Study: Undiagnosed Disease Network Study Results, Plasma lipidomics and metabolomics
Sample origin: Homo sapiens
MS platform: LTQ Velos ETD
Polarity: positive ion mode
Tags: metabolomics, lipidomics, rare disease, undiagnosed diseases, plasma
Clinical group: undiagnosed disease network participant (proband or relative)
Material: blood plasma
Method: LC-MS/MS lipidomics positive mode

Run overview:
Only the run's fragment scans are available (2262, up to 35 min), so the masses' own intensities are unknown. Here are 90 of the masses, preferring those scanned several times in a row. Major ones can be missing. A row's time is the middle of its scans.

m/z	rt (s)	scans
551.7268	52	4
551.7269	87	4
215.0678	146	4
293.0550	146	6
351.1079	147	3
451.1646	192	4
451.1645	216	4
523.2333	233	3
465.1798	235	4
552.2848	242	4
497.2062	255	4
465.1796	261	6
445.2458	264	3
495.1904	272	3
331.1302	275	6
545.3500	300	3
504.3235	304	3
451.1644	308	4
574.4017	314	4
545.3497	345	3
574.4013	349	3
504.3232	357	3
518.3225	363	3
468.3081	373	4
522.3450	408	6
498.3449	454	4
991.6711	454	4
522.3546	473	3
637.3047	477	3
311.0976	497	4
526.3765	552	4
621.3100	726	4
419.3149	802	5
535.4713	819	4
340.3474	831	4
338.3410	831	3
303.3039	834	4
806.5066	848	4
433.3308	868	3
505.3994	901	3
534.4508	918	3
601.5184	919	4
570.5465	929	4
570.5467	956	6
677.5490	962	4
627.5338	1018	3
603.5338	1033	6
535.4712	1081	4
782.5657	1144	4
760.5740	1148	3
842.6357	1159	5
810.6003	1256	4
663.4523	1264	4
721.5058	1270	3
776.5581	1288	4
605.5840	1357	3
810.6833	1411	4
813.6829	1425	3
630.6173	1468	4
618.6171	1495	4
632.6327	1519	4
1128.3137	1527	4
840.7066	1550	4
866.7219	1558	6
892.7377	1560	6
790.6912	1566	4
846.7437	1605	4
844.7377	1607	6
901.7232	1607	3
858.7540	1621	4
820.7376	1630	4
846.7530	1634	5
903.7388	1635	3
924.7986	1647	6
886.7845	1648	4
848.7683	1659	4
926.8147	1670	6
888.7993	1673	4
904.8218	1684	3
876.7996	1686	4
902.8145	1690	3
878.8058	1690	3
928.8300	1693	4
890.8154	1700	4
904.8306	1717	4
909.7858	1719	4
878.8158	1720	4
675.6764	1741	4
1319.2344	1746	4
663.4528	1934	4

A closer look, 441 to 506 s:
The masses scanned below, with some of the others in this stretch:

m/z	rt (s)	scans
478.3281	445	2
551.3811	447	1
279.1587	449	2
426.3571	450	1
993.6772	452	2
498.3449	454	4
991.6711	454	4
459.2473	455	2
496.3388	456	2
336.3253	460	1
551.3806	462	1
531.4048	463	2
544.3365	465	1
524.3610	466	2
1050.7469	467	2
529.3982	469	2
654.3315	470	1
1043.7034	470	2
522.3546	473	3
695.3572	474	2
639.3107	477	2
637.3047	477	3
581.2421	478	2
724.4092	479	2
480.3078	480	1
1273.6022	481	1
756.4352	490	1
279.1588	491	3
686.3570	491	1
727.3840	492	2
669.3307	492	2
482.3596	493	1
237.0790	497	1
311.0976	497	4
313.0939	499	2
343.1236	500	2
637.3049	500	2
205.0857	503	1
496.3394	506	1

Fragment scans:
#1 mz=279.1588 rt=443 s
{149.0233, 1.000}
[M+H]+ of C16H22O4; a weak lead is Dibutyl phthalate, CCCCOC(=O)c1ccccc1C(=O)OCCCC or something close to it. (p = 0.52). Likely class: Benzene and substituted derivatives.
Peak assignments:
  149.0233 = C8H5O3+

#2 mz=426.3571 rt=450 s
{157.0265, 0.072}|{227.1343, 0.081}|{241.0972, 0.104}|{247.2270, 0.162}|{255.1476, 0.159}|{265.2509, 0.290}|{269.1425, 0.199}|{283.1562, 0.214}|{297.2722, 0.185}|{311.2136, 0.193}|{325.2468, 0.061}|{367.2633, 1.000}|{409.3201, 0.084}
Best ion formula, uncertain: C25H48NO4+. Some main peaks are unassigned, so the spectrum may be mixed.

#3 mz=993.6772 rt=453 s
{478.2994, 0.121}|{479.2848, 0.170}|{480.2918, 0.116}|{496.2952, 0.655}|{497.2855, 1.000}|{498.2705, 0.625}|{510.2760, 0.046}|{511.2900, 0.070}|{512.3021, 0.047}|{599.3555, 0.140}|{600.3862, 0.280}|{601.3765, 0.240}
Best ion formula, uncertain: C48H101N2O14P2+. The selected precursor is its M+2 isotope peak. (p = 0.73)

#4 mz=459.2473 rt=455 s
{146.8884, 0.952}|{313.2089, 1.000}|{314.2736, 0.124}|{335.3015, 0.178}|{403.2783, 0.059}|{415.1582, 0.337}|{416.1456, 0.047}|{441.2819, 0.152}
Best ion formula, uncertain: C21H41NaO7P+. A better scan would help confirm this.

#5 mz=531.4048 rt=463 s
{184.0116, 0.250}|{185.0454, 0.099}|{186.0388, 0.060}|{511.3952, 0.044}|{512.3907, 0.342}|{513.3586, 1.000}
Best ion formula, uncertain: C33H55O5+. A better scan would help confirm this. Some main peaks are unassigned, so the spectrum may be mixed.

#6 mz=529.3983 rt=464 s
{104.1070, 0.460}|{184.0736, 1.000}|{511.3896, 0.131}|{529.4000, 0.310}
Neutral losses: H2O to 511.3896. Ranked ion formulas (unconfirmed): C32H53N2O4+ 0.81. Top candidate: [M+H]+ of C32H52N2O4. Under C32H53N2O4+: peaks explained: 511.3896 C32H51N2O3+, 104.1070 C5H14NO+. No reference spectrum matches.

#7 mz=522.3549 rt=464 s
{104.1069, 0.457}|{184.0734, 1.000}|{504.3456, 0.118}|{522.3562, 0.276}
lysophosphatidylcholine; LPC 18:1; C26H52NO7P; [M+H]+.
Peak assignments:
  104.1069 = C5H14NO+
  184.0734 = C5H15NO4P+
  504.3456 = C26H51NO6P+ (H2O lost)
  522.3562 = C26H53NO7P+ precursor

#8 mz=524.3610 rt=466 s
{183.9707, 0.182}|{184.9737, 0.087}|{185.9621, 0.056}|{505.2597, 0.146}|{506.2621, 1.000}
Best ion formula, uncertain: C26H53NO7P+. The selected precursor is its M+2 isotope peak.

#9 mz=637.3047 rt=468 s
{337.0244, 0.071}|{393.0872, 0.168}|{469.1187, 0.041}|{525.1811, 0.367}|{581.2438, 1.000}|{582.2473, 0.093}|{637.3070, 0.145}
Best ion formula, uncertain: C33H51O8P2+. (p = 0.58).
Peak assignments:
  337.0244 = C11H15O8P2+
  393.0872 = C15H23O8P2+
  469.1187 = C21H27O8P2+
  525.1811 = C25H35O8P2+
  581.2438 = C29H43O8P2+ (C4H8 lost)
  637.3070 = C33H51O8P2+ precursor
Chance of each structure for C33H50O8P2 [M+H]+:
  CC(C)(C)c1ccc(OP2(=O)OCC3(CO2)COP(=O)(Oc2ccc(C(C)(C)C)cc2C(C)(C)C)OC3)c(C(C)(C)C)c1, p=47%
  something else, p=53%

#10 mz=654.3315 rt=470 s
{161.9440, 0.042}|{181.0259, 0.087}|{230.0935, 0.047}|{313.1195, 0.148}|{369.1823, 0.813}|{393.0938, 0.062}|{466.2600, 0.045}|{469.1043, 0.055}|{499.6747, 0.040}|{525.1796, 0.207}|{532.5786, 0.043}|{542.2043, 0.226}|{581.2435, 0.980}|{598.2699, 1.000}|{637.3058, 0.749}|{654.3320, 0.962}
Best ion formula, uncertain: C33H54NO8P2+. A better scan would help confirm this. (p = 0.69).
Peak assignments:
  181.0259 = C5H10O5P+
  230.0935 = C10H17NO3P+
  313.1195 = C15H22O5P+
  369.1823 = C19H30O5P+
  466.2600 = C28H36NO5+
  525.1796 = C25H35O8P2+
  581.2435 = C29H43O8P2+ (C4H11N lost)
  598.2699 = C29H46NO8P2+ (C4H8 lost)
  637.3058 = C33H51O8P2+ (NH3 lost)
  654.3320 = C33H54NO8P2+ precursor

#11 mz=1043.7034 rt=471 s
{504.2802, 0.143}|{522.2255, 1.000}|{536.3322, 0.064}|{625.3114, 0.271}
Comes out with scan 7, and the two masses fit one molecule, C26H52NO7P, as [M+H]+ there and [2M+H]+ here. So this ion is probably C52H105N2O14P2+.

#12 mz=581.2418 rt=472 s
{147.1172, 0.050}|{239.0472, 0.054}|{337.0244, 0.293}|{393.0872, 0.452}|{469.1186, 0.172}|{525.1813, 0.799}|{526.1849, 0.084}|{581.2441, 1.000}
Neutral losses: C4H8 to 525.1813. Fragments with one fitting formula: 147.1172 C11H15+. No formula scored well. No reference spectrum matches.

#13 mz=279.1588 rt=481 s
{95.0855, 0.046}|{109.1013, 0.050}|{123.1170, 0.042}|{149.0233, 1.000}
[M+H]+ of C16H22O4; a weak lead is Dibutyl phthalate, CCCCOC(=O)c1ccccc1C(=O)OCCCC or something close to it. (p = 0.52). Likely class: Benzene and substituted derivatives.
Peak assignments:
  95.0855 = C7H11+
  109.1013 = C8H13+
  123.1170 = C9H15+
  149.0233 = C8H5O3+

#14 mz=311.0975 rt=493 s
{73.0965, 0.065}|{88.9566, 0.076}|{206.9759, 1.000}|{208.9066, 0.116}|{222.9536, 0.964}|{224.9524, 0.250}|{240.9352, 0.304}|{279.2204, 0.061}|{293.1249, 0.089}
Likely siloxane background ion. A better scan would help confirm this. (p = 0.93)

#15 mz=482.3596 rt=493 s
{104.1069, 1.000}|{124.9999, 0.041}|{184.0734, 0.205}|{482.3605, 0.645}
Likely the lipid LPC O-16:0 (C24H52NO6P, [M+H]+). (p = 0.84).
Peak assignments:
  104.1069 = C5H14NO+
  124.9999 = C2H6O4P+
  184.0734 = C5H15NO4P+
  482.3605 = C24H53NO6P+ precursor

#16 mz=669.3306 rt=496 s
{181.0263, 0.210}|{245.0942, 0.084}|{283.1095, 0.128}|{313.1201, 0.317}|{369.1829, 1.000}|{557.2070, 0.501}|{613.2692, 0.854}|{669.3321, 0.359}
Neutral losses: C4H8 to 613.2692. Ranked ion formulas (unconfirmed): C34H55O9P2+ 0.23. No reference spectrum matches.

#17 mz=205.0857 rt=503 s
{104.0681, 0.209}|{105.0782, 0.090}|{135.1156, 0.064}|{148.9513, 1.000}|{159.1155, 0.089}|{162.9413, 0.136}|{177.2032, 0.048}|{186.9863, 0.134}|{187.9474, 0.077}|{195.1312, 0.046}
Best ion formula, uncertain: C12H13O3+. A better scan would help confirm this. Some main peaks are unassigned, so the spectrum may be mixed.

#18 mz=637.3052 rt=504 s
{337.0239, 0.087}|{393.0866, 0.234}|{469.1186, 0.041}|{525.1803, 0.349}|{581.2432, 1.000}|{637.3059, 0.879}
Neutral losses: C4H8 to 581.2432. Ranked ion formulas (unconfirmed): C29H49O15+ 0.87. Top candidate: [M+H]+ of C29H48O15. Under C29H49O15+: fragments: 581.2432 C25H41O15+, 525.1803 C21H33O15+, 469.1186 C17H25O15+, 393.0866 C11H21O15+. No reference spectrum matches.

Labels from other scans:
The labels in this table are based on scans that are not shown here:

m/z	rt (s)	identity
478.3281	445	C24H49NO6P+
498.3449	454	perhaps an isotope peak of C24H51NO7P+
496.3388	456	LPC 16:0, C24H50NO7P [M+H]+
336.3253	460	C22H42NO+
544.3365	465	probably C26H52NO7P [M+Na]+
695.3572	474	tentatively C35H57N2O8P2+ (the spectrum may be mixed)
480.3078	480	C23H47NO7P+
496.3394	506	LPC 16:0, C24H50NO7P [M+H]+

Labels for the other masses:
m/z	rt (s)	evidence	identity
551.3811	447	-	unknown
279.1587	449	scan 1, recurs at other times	tentatively Dibutyl phthalate or an isomer, C16H22O4 [M+H]+, usually a lab contaminant (perhaps background, or a peak's tail)
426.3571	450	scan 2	tentatively C25H48NO4+ (the spectrum may be mixed)
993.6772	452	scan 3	perhaps an isotope peak of C48H101N2O14P2+
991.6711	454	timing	probably [2M+H]+ of the molecule that gives 496.3388 (LPC 16:0)
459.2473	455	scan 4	tentatively C21H41NaO7P+
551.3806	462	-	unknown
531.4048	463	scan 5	tentatively C33H55O5+ (the spectrum may be mixed)
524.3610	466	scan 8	perhaps an isotope peak of C26H53NO7P+
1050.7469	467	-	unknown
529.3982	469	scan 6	unknown
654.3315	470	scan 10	tentatively C33H54NO8P2+
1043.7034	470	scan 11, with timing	probably [2M+H]+ of the molecule that gives 522.3546 (LPC 18:1)
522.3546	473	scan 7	LPC 18:1, C26H52NO7P [M+H]+
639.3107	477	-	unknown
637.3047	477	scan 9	tentatively C33H51O8P2+
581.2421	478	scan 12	unknown
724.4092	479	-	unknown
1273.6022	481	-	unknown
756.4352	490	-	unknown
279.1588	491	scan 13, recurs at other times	tentatively Dibutyl phthalate or an isomer, C16H22O4 [M+H]+, usually a lab contaminant (perhaps background, or a peak's tail)
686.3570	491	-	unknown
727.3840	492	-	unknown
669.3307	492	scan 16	unknown
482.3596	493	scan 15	likely LPC O-16:0, C24H52NO6P [M+H]+
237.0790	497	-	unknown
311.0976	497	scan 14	probably a siloxane background ion
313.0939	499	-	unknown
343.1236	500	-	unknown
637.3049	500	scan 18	unknown
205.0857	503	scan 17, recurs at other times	tentatively C12H13O3+ (the spectrum may be mixed) (perhaps background, or a peak's tail)

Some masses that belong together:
- At 456 s, 2 masses probably come from one molecule, LPC 16:0 (C24H50NO7P): 496.3388 [M+H]+ and 991.6711 [2M+H]+.
- At 473 s, 2 masses probably come from one molecule, LPC 18:1 (C26H52NO7P): 522.3546 [M+H]+ and 1043.7034 [2M+H]+.